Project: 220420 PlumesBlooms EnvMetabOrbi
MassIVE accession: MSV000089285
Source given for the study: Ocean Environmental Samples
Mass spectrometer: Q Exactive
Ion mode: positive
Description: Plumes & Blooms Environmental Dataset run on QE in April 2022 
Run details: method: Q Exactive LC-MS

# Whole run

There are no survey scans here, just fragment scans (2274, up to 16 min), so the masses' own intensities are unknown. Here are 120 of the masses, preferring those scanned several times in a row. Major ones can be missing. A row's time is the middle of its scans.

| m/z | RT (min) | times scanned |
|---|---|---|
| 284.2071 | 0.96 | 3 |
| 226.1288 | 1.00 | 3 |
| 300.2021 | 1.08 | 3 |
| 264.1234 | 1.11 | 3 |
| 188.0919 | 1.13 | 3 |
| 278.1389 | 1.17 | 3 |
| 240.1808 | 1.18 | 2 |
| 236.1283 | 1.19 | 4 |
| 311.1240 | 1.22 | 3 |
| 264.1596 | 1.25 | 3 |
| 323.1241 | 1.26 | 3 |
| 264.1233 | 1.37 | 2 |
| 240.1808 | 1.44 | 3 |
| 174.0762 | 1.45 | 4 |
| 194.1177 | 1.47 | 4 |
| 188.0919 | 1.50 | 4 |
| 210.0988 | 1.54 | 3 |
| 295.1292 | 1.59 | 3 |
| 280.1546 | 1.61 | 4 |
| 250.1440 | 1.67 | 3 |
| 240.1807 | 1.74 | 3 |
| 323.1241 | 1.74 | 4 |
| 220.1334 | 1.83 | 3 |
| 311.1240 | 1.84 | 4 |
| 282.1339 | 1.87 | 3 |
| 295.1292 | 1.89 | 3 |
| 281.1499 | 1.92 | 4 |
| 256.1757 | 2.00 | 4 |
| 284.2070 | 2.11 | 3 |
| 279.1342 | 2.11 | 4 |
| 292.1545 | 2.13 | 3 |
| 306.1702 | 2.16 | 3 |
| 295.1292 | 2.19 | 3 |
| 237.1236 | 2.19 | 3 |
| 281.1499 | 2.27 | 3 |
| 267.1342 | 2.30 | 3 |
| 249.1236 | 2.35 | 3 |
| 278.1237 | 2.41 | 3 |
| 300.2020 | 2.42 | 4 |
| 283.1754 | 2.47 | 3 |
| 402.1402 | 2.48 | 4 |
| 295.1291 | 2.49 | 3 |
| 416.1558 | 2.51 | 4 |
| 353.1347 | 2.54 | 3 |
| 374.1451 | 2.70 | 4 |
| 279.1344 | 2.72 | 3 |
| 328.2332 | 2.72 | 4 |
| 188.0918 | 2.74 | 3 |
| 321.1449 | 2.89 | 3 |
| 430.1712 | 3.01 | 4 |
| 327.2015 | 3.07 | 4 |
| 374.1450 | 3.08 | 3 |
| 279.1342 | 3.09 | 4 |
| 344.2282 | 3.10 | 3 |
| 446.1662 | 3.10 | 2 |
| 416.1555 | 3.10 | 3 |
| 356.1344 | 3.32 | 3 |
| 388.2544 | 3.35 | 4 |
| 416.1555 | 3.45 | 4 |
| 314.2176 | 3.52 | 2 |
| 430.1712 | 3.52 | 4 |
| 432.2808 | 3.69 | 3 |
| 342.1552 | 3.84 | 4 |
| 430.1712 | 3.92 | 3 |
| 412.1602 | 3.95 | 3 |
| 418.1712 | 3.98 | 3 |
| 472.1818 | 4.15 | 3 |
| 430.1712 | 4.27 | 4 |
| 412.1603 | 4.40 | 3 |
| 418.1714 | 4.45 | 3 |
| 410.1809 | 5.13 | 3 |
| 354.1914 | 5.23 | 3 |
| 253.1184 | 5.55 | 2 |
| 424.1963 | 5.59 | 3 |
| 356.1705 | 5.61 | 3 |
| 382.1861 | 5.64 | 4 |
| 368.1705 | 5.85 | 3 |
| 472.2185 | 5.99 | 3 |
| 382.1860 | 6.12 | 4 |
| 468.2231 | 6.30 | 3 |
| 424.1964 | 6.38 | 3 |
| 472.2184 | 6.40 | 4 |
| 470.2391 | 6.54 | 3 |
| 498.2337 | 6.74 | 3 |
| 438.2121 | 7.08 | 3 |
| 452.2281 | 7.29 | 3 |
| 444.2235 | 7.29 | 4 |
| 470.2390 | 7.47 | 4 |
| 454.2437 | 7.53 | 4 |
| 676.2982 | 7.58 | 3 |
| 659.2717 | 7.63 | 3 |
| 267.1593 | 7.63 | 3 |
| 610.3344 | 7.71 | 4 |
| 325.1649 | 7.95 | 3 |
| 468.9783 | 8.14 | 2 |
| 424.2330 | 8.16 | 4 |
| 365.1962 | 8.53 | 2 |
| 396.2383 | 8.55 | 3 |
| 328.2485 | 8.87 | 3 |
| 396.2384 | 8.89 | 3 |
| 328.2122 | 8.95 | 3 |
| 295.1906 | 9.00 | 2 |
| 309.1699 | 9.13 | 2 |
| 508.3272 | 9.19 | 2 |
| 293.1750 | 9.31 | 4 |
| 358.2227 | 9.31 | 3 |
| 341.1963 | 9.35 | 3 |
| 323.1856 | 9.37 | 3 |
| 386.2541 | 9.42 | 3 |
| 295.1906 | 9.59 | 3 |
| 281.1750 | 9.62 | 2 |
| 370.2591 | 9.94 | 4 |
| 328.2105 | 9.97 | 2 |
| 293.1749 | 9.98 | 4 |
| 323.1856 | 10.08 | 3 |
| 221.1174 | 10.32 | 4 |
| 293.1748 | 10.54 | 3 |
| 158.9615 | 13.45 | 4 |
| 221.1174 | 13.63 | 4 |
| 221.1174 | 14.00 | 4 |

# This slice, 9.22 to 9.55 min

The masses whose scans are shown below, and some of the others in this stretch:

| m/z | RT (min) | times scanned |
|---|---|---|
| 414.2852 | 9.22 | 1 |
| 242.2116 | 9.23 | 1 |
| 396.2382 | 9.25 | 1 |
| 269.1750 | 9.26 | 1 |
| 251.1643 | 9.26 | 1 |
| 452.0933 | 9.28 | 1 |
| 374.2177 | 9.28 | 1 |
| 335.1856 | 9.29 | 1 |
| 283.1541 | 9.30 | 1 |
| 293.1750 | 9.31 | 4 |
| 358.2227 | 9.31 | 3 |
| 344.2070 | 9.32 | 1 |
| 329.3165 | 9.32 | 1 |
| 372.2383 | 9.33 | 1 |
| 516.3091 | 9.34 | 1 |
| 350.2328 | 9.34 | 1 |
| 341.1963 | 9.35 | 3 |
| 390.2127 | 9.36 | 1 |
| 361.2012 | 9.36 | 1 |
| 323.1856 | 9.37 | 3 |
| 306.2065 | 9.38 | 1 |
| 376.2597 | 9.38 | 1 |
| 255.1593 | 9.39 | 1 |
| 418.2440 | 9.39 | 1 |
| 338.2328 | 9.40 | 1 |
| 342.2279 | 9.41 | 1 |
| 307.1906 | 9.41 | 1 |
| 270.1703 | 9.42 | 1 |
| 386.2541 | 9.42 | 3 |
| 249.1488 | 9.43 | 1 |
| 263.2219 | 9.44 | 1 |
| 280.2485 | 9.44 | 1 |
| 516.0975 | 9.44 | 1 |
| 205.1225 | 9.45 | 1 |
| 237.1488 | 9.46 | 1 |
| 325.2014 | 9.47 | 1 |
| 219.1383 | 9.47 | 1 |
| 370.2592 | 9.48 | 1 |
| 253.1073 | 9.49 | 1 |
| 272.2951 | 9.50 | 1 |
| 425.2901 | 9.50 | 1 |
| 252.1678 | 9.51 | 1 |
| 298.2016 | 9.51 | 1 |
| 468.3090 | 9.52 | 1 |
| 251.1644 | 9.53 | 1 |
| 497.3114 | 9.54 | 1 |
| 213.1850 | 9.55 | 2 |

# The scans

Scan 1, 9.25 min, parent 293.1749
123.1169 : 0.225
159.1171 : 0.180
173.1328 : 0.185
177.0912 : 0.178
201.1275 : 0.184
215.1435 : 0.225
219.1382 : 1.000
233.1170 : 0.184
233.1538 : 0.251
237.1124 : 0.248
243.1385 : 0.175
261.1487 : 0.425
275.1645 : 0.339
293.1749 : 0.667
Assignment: Composition C17H25O4+; not identified further.
Peaks: m/z 293.1749 C17H25O4+ precursor; m/z 275.1645 C17H23O3+ (H2O lost); m/z 261.1487 C16H21O3+ (CH4O lost); m/z 243.1385 C16H19O2+; m/z 237.1124 C13H17O4+ (C4H8 lost); m/z 233.1538 C15H21O2+ (C2H4O2 lost); m/z 233.1170 C14H17O3+ (C3H8O lost); m/z 219.1382 C14H19O2+ (C3H6O2 lost); m/z 215.1435 C15H19O+ (C2H6O3 lost); m/z 201.1275 C14H17O+ (C3H8O3 lost); m/z 177.0912 C11H13O2+; m/z 173.1328 C13H17+; m/z 159.1171 C12H15+; m/z 123.1169 C9H15+

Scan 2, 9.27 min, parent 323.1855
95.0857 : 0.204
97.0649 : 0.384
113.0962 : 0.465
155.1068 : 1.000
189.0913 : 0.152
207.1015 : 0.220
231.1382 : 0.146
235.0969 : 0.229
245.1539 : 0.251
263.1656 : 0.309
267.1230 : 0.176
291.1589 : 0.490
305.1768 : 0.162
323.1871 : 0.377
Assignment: Composition C18H27O5+; not identified further.
Peaks: m/z 323.1871 C18H27O5+ precursor; m/z 291.1589 C17H23O4+ (CH4O lost); m/z 267.1230 C14H19O5+ (C4H8 lost); m/z 245.1539 C16H21O2+ (C2H6O3 lost); m/z 235.0969 C13H15O4+ (C5H12O lost); m/z 231.1382 C15H19O2+ (C3H8O3 lost); m/z 207.1015 C12H15O3+; m/z 189.0913 C12H13O2+; m/z 155.1068 C9H15O2+; m/z 113.0962 C7H13O+; m/z 97.0649 C6H9O+; m/z 95.0857 C7H11+

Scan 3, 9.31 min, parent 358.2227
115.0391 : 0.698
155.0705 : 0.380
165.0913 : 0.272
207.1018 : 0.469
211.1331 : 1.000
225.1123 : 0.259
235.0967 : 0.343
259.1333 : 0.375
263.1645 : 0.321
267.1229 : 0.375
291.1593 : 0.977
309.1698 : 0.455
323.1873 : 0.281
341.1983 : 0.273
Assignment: Ion C18H32NO6+, likely [M+NH4]+ of C18H28O6; structure open.
Peaks: m/z 309.1698 C17H25O5+; m/z 291.1593 C17H23O4+; m/z 263.1645 C16H23O3+; m/z 259.1333 C16H19O3+; m/z 225.1123 C12H17O4+; m/z 211.1331 C12H19O3+; m/z 165.0913 C10H13O2+; m/z 155.0705 C8H11O3+; m/z 115.0391 C5H7O3+

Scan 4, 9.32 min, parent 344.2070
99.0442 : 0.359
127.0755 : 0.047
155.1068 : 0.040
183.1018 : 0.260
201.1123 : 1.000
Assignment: Composition C17H30NO6+; not identified further.
Peaks: m/z 201.1123 C10H17O4+; m/z 183.1018 C10H15O3+; m/z 155.1068 C9H15O2+; m/z 127.0755 C7H11O2+; m/z 99.0442 C5H7O2+

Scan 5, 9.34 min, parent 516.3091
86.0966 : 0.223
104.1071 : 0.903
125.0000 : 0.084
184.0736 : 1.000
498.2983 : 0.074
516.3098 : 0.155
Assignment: Lipid: LPC 18:4 (C26H46NO7P, [M+H]+).
Peaks: m/z 516.3098 C26H47NO7P+ precursor; m/z 498.2983 C26H45NO6P+ (H2O lost); m/z 184.0736 C5H15NO4P+; m/z 125.0000 C2H6O4P+; m/z 104.1071 C5H14NO+; m/z 86.0966 C5H12N+

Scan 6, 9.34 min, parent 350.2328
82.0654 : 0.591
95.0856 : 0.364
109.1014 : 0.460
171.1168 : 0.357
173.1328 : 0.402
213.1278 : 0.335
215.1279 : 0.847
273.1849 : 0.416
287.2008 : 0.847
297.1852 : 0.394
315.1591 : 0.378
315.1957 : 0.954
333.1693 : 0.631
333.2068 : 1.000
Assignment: Composition C20H32NO4+; not identified further.
Peaks: m/z 333.2068 C20H29O4+ (NH3 lost); m/z 315.1957 C20H27O3+ (H2O + NH3 lost); m/z 297.1852 C20H25O2+ (2 H2O + NH3 lost); m/z 287.2008 C19H27O2+ (CH5NO2 lost); m/z 273.1849 C18H25O2+ (C2H7NO2 lost); m/z 215.1279 C11H19O4+; m/z 173.1328 C13H17+; m/z 171.1168 C13H15+; m/z 109.1014 C8H13+; m/z 95.0856 C7H11+

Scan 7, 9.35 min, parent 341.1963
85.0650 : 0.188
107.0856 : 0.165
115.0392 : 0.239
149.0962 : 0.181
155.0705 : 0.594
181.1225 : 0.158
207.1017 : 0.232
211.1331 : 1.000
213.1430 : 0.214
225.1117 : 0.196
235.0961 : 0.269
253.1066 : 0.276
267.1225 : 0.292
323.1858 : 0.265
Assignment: Composition C18H29O6+; not identified further.
Peaks: m/z 323.1858 C18H27O5+ (H2O lost); m/z 267.1225 C14H19O5+ (C4H10O lost); m/z 253.1066 C13H17O5+ (C5H12O lost); m/z 225.1117 C12H17O4+; m/z 211.1331 C12H19O3+; m/z 207.1017 C12H15O3+; m/z 181.1225 C11H17O2+; m/z 155.0705 C8H11O3+; m/z 149.0962 C10H13O+; m/z 115.0392 C5H7O3+; m/z 107.0856 C8H11+; m/z 85.0650 C5H9O+

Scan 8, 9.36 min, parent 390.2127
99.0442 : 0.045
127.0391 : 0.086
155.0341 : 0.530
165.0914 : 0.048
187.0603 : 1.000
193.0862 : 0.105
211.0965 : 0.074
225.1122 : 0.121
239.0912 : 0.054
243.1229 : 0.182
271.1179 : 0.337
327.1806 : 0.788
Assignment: Ion C18H32NO8+, likely [M+NH4]+ of C18H28O8; structure open.
Peaks: m/z 327.1806 C17H27O6+ (CH5NO2 lost); m/z 271.1179 C13H19O6+; m/z 243.1229 C12H19O5+; m/z 225.1122 C12H17O4+; m/z 211.0965 C11H15O4+; m/z 193.0862 C11H13O3+; m/z 187.0603 C8H11O5+; m/z 165.0914 C10H13O2+; m/z 155.0341 C7H7O4+; m/z 127.0391 C6H7O3+; m/z 99.0442 C5H7O2+

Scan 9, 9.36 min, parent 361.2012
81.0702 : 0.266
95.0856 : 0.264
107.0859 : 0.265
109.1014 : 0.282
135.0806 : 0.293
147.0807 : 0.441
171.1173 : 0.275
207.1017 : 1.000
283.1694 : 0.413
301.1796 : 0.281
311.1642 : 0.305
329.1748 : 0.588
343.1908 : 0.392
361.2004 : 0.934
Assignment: Composition C21H29O5+; not identified further.
Peaks: m/z 361.2004 C21H29O5+ precursor; m/z 343.1908 C21H27O4+ (H2O lost); m/z 329.1748 C20H25O4+ (CH4O lost); m/z 311.1642 C20H23O3+; m/z 301.1796 C19H25O3+ (C2H4O2 lost); m/z 283.1694 C19H23O2+ (C2H6O3 lost); m/z 207.1017 C12H15O3+; m/z 171.1173 C13H15+; m/z 147.0807 C10H11O+; m/z 135.0806 C9H11O+; m/z 109.1014 C8H13+; m/z 107.0859 C8H11+; m/z 95.0856 C7H11+; m/z 81.0702 C6H9+

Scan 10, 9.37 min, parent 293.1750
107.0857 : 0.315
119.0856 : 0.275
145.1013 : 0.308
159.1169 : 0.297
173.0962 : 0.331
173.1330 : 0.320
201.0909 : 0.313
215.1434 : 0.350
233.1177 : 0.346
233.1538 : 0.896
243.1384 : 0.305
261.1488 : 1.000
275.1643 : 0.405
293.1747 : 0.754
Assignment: Composition C17H25O4+; not identified further.
Peaks: m/z 293.1747 C17H25O4+ precursor; m/z 275.1643 C17H23O3+ (H2O lost); m/z 261.1488 C16H21O3+ (CH4O lost); m/z 243.1384 C16H19O2+; m/z 233.1538 C15H21O2+ (C2H4O2 lost); m/z 233.1177 C14H17O3+ (C3H8O lost); m/z 215.1434 C15H19O+ (C2H6O3 lost); m/z 173.1330 C13H17+; m/z 173.0962 C12H13O+; m/z 159.1169 C12H15+; m/z 145.1013 C11H13+; m/z 119.0856 C9H11+; m/z 107.0857 C8H11+

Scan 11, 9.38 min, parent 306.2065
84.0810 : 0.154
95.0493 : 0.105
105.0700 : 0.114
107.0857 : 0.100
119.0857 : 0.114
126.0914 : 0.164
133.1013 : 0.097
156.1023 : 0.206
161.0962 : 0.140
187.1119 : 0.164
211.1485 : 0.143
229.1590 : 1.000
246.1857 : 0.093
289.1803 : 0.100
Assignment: Composition C18H28NO3+; not identified further.
Peaks: m/z 289.1803 C18H25O3+ (NH3 lost); m/z 246.1857 C16H24NO+ (C2H4O2 lost); m/z 229.1590 C16H21O+ (C2H7NO2 lost); m/z 211.1485 C16H19+; m/z 187.1119 C13H15O+; m/z 161.0962 C11H13O+; m/z 156.1023 C8H14NO2+; m/z 133.1013 C10H13+; m/z 126.0914 C7H12NO+; m/z 119.0857 C9H11+; m/z 107.0857 C8H11+; m/z 105.0700 C8H9+; m/z 95.0493 C6H7O+; m/z 84.0810 C5H10N+

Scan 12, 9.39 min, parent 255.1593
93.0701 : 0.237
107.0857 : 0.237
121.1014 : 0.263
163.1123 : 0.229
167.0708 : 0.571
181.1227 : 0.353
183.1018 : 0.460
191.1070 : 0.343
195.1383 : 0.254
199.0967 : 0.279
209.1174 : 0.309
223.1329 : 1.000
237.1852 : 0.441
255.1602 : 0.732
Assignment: Ion C14H23O4+, likely [M+H]+ of C14H22O4; structure open.
Peaks: m/z 255.1602 C14H23O4+ precursor; m/z 223.1329 C13H19O3+ (CH4O lost); m/z 209.1174 C12H17O3+ (C2H6O lost); m/z 199.0967 C10H15O4+ (C4H8 lost); m/z 195.1383 C12H19O2+ (C2H4O2 lost); m/z 191.1070 C12H15O2+; m/z 183.1018 C10H15O3+ (C4H8O lost); m/z 181.1227 C11H17O2+ (C3H6O2 lost); m/z 167.0708 C9H11O3+ (C5H12O lost); m/z 163.1123 C11H15O+ (C3H8O3 lost); m/z 121.1014 C9H13+; m/z 107.0857 C8H11+; m/z 93.0701 C7H9+

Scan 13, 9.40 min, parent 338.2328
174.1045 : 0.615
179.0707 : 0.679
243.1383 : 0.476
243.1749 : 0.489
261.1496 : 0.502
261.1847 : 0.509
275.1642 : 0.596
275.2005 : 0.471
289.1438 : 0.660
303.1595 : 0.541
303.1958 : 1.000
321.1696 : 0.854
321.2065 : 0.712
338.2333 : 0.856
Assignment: Composition C19H32NO4+; not identified further.
Peaks: m/z 338.2333 C19H32NO4+ precursor; m/z 321.2065 C19H29O4+ (NH3 lost); m/z 303.1958 C19H27O3+ (H2O + NH3 lost); m/z 275.2005 C18H27O2+ (CH5NO2 lost); m/z 275.1642 C17H23O3+; m/z 261.1847 C17H25O2+ (C2H7NO2 lost); m/z 261.1496 C16H21O3+; m/z 243.1749 C17H23O+; m/z 243.1383 C16H19O2+; m/z 179.0707 C10H11O3+; m/z 174.1045 C12H14O+•

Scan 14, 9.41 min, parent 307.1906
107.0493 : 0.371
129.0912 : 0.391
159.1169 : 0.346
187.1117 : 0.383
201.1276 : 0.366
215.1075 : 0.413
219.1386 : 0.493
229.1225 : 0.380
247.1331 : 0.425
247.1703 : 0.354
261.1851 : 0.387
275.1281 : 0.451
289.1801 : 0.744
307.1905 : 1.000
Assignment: Composition C18H27O4+; not identified further.
Ranked candidates for C18H26O4 [M+H]+: 0.05 COC(=O)CCC1(C)C(C)CCC23COC(=O)C2=CCCC31; 0.05 COC(=O)C1(C)CCCC2(C)C1CCC1OC12C=CC(C)=O; 0.90 something else
Peaks: m/z 307.1905 C18H27O4+ precursor; m/z 289.1801 C18H25O3+ (H2O lost); m/z 261.1851 C17H25O2+ (CH2O2 lost); m/z 247.1703 C16H23O2+ (C2H4O2 lost); m/z 247.1331 C15H19O3+ (C3H8O lost); m/z 229.1225 C15H17O2+; m/z 219.1386 C14H19O2+ (C4H8O2 lost); m/z 201.1276 C14H17O+; m/z 187.1117 C13H15O+; m/z 159.1169 C12H15+; m/z 129.0912 C7H13O2+; m/z 107.0493 C7H7O+

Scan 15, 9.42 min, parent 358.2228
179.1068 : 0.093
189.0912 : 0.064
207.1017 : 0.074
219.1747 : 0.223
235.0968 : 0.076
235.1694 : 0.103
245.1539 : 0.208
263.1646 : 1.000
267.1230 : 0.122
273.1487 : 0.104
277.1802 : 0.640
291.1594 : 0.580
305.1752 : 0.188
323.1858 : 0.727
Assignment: Ion C18H32NO6+, likely [M+NH4]+ of C18H28O6; structure open.
Peaks: m/z 323.1858 C18H27O5+ (H2O + NH3 lost); m/z 305.1752 C18H25O4+ (2 H2O + NH3 lost); m/z 291.1594 C17H23O4+; m/z 277.1802 C17H25O3+; m/z 273.1487 C17H21O3+; m/z 263.1646 C16H23O3+; m/z 245.1539 C16H21O2+; m/z 235.1694 C15H23O2+; m/z 219.1747 C15H23O+; m/z 189.0912 C12H13O2+; m/z 179.1068 C11H15O2+

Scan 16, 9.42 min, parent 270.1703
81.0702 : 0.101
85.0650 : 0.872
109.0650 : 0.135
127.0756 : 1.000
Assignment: Tentative composition C14H24NO4+. This ion alone may not settle the call.
Peaks: m/z 127.0756 C7H11O2+; m/z 109.0650 C7H9O+; m/z 85.0650 C5H9O+; m/z 81.0702 C6H9+

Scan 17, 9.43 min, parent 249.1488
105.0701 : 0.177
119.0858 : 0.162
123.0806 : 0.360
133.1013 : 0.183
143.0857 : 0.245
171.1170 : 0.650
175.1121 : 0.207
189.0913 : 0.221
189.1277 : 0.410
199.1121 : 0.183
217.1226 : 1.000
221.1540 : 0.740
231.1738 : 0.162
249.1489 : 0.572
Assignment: Composition C15H21O3+; not identified further.
Peaks: m/z 249.1489 C15H21O3+ precursor; m/z 221.1540 C14H21O2+ (CO lost); m/z 217.1226 C14H17O2+ (CH4O lost); m/z 199.1121 C14H15O+; m/z 189.1277 C13H17O+ (C2H4O2 lost); m/z 189.0913 C12H13O2+ (C3H8O lost); m/z 175.1121 C12H15O+ (C3H6O2 lost); m/z 171.1170 C13H15+ (C2H6O3 lost); m/z 143.0857 C11H11+; m/z 133.1013 C10H13+; m/z 123.0806 C8H11O+; m/z 119.0858 C9H11+; m/z 105.0701 C8H9+

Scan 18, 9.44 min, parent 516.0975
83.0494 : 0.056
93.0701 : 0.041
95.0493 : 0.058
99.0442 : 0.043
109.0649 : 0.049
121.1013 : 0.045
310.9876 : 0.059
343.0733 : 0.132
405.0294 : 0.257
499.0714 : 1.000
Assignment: Losses from the precursor: NH3 to 499.0714. Low-mass fragments fit 95.0493 C6H7O+, 83.0494 C5H7O+. Formula: undetermined. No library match.

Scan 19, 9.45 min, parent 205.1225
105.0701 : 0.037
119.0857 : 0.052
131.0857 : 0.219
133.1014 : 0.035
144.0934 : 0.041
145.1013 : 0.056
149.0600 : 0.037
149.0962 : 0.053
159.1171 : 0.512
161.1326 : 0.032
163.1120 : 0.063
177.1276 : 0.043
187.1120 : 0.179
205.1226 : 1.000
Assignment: Composition C13H17O2+; not identified further.
Peaks: m/z 205.1226 C13H17O2+ precursor; m/z 187.1120 C13H15O+ (H2O lost); m/z 177.1276 C12H17O+ (CO lost); m/z 163.1120 C11H15O+ (C2H2O lost); m/z 161.1326 C12H17+ (CO2 lost); m/z 159.1171 C12H15+ (CH2O2 lost); m/z 149.0962 C10H13O+ (C3H4O lost); m/z 149.0600 C9H9O2+ (C4H8 lost); m/z 145.1013 C11H13+ (C2H4O2 lost); m/z 133.1014 C10H13+ (C3H4O2 lost); m/z 131.0857 C10H11+ (C3H6O2 lost); m/z 119.0857 C9H11+ (C4H6O2 lost); m/z 105.0701 C8H9+

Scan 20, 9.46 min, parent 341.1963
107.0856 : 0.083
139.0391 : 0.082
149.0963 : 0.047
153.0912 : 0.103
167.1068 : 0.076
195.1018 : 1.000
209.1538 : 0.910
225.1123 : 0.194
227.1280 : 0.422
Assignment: Composition C18H29O6+; not identified further.
Peaks: m/z 227.1280 C12H19O4+; m/z 225.1123 C12H17O4+; m/z 209.1538 C13H21O2+; m/z 195.1018 C11H15O3+; m/z 167.1068 C10H15O2+; m/z 153.0912 C9H13O2+; m/z 149.0963 C10H13O+; m/z 139.0391 C7H7O3+; m/z 107.0856 C8H11+

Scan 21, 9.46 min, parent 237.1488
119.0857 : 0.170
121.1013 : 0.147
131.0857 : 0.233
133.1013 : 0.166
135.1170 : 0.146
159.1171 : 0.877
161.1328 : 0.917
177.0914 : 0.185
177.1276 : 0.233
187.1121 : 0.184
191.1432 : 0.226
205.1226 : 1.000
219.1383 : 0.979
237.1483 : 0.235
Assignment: Ion C14H21O3+, likely [M+H]+ of C14H20O3; structure open.
Peaks: m/z 237.1483 C14H21O3+ precursor; m/z 219.1383 C14H19O2+ (H2O lost); m/z 205.1226 C13H17O2+ (CH4O lost); m/z 191.1432 C13H19O+ (CH2O2 lost); m/z 187.1121 C13H15O+; m/z 177.1276 C12H17O+ (C2H4O2 lost); m/z 177.0914 C11H13O2+ (C3H8O lost); m/z 161.1328 C12H17+ (C2H4O3 lost); m/z 159.1171 C12H15+ (C2H6O3 lost); m/z 135.1170 C10H15+; m/z 133.1013 C10H13+; m/z 131.0857 C10H11+; m/z 121.1013 C9H13+; m/z 119.0857 C9H11+

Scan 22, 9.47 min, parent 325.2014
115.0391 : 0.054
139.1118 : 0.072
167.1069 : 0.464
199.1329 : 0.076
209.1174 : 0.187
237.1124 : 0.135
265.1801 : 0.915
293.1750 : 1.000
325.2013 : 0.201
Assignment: Ion C18H29O5+, likely [M+H]+ of C18H28O5; structure open.
Peaks: m/z 325.2013 C18H29O5+ precursor; m/z 293.1750 C17H25O4+ (CH4O lost); m/z 265.1801 C16H25O3+ (C2H4O2 lost); m/z 237.1124 C13H17O4+ (C5H12O lost); m/z 209.1174 C12H17O3+; m/z 199.1329 C11H19O3+; m/z 167.1069 C10H15O2+; m/z 139.1118 C9H15O+; m/z 115.0391 C5H7O3+

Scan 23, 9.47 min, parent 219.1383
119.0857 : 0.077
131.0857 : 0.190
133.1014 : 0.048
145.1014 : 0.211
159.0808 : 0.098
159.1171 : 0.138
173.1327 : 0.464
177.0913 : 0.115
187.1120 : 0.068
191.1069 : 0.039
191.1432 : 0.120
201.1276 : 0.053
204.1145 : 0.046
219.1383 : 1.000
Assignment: Elutes with scan 21, and together they fit one molecule, C14H20O3, as [M+H]+ there and [M+H-H2O]+ here. That would make the ion C14H19O2+.
Peaks: m/z 219.1383 C14H19O2+ precursor; m/z 201.1276 C14H17O+ (H2O lost); m/z 191.1432 C13H19O+ (CO lost); m/z 191.1069 C12H15O2+ (C2H4 lost); m/z 187.1120 C13H15O+ (CH4O lost); m/z 177.0913 C11H13O2+ (C3H6 lost); m/z 173.1327 C13H17+ (CH2O2 lost); m/z 159.1171 C12H15+ (C2H4O2 lost); m/z 159.0808 C11H11O+ (C3H8O lost); m/z 145.1014 C11H13+ (C3H6O2 lost); m/z 133.1014 C10H13+ (C4H6O2 lost); m/z 131.0857 C10H11+ (C4H8O2 lost); m/z 119.0857 C9H11+

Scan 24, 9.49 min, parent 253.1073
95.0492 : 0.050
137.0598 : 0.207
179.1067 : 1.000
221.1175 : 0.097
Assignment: Ion C13H17O5+, likely [M+H]+ of C13H16O5; structure open.
Peaks: m/z 179.1067 C11H15O2+ (C2H2O3 lost); m/z 137.0598 C8H9O2+; m/z 95.0492 C6H7O+

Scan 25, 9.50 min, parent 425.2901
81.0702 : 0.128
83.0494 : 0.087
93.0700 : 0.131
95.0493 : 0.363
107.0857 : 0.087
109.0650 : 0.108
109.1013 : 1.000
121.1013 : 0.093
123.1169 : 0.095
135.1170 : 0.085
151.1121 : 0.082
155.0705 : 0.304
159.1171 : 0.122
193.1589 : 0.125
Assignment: Composition C24H41O6+; not identified further.
Peaks: m/z 193.1589 C13H21O+; m/z 159.1171 C12H15+; m/z 155.0705 C8H11O3+; m/z 151.1121 C10H15O+; m/z 135.1170 C10H15+; m/z 123.1169 C9H15+; m/z 121.1013 C9H13+; m/z 109.1013 C8H13+; m/z 109.0650 C7H9O+; m/z 107.0857 C8H11+; m/z 95.0493 C6H7O+; m/z 93.0700 C7H9+; m/z 83.0494 C5H7O+; m/z 81.0702 C6H9+

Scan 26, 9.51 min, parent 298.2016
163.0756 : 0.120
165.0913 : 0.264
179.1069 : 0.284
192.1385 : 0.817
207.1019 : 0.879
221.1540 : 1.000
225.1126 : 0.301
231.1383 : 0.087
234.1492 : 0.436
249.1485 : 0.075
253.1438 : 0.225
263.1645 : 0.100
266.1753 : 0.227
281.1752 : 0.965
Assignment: Composition C16H28NO4+; not identified further.
Peaks: m/z 281.1752 C16H25O4+ (NH3 lost); m/z 266.1753 C15H24NO3+ (CH4O lost); m/z 263.1645 C16H23O3+ (H2O + NH3 lost); m/z 253.1438 C14H21O4+ (C2H7N lost); m/z 249.1485 C15H21O3+; m/z 234.1492 C14H20NO2+; m/z 231.1383 C15H19O2+; m/z 225.1126 C12H17O4+ (C4H11N lost); m/z 221.1540 C14H21O2+ (C2H7NO2 lost); m/z 192.1385 C12H18NO+; m/z 179.1069 C11H15O2+; m/z 165.0913 C10H13O2+; m/z 163.0756 C10H11O2+

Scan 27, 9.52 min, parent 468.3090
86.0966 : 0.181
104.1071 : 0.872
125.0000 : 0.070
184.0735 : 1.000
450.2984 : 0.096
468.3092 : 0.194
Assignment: Level 3: LPC 14:0 | C22H46NO7P | [M+H]+.
Peaks: m/z 468.3092 C22H47NO7P+ precursor; m/z 450.2984 C22H45NO6P+ (H2O lost); m/z 184.0735 C5H15NO4P+; m/z 125.0000 C2H6O4P+; m/z 104.1071 C5H14NO+; m/z 86.0966 C5H12N+

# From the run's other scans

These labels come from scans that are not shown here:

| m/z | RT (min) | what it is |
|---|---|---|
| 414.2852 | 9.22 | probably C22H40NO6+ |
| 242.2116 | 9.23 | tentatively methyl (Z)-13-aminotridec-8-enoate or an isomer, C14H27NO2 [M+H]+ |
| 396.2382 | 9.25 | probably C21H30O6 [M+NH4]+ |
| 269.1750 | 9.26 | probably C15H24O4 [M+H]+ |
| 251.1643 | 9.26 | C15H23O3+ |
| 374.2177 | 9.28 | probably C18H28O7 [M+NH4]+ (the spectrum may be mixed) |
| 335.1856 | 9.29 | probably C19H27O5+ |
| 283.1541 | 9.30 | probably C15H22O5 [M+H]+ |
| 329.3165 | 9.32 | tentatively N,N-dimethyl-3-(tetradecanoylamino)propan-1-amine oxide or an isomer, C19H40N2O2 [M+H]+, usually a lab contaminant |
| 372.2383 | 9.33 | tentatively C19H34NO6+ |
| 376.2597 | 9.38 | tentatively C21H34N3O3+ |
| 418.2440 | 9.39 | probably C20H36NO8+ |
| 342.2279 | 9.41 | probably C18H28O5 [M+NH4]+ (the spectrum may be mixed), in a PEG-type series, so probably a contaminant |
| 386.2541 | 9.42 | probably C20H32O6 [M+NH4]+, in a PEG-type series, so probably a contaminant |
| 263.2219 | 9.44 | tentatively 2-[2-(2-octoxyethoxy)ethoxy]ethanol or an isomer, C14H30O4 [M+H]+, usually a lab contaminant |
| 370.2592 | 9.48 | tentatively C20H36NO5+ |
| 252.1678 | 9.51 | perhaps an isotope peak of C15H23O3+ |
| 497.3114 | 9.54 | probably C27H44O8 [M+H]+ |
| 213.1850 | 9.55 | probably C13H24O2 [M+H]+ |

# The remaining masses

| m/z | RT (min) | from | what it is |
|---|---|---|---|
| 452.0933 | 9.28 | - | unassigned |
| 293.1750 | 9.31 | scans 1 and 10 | C17H25O4+ |
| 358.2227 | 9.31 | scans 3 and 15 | probably C18H28O6 [M+NH4]+ |
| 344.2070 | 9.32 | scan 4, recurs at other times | C17H30NO6+ (perhaps background, or a peak's tail) |
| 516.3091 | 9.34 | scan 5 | LPC 18:4, C26H46NO7P [M+H]+ |
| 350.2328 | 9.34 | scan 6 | C20H32NO4+ |
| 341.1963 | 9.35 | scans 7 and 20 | C18H29O6+ |
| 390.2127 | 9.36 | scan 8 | probably C18H28O8 [M+NH4]+ |
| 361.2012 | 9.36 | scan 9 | C21H29O5+ |
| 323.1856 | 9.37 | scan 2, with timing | probably [M+H-H2O]+ of the molecule that gives 358.2227 (C18H28O6) |
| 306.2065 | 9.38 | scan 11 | C18H28NO3+ |
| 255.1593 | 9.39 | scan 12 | probably C14H22O4 [M+H]+ |
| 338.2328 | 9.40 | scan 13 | C19H32NO4+ |
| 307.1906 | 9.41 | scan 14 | C18H27O4+ |
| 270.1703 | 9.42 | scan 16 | tentatively C14H24NO4+ |
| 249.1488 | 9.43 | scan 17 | C15H21O3+ |
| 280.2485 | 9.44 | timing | probably [M+NH4]+ of the molecule that gives 263.2219 (tentatively 2-[2-(2-octoxyethoxy)ethoxy]ethanol or an isomer), usually a lab contaminant |
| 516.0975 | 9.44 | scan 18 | unassigned |
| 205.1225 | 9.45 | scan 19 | C13H17O2+ |
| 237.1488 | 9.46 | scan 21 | probably C14H20O3 [M+H]+ |
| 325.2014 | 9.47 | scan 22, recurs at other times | probably C18H28O5 [M+H]+ (perhaps background, or a peak's tail) |
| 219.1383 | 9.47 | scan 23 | C14H19O2+ |
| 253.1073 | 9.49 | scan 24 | probably C13H16O5 [M+H]+ |
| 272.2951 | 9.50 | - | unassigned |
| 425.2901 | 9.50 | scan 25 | C24H41O6+ |
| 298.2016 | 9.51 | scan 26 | C16H28NO4+, in a PEG-type series, so probably a contaminant |
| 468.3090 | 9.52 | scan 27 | LPC 14:0, C22H46NO7P [M+H]+ |
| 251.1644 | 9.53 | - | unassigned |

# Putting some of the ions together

- At 9.31 min, 2 masses probably come from one molecule, C18H28O6: 358.2227 [M+NH4]+ and 323.1856 [M+H-H2O]+.
- At 9.44 min, 2 masses probably come from one molecule, tentatively 2-[2-(2-octoxyethoxy)ethoxy]ethanol or an isomer (C14H30O4), usually a lab contaminant: 263.2219 [M+H]+ and 280.2485 [M+NH4]+.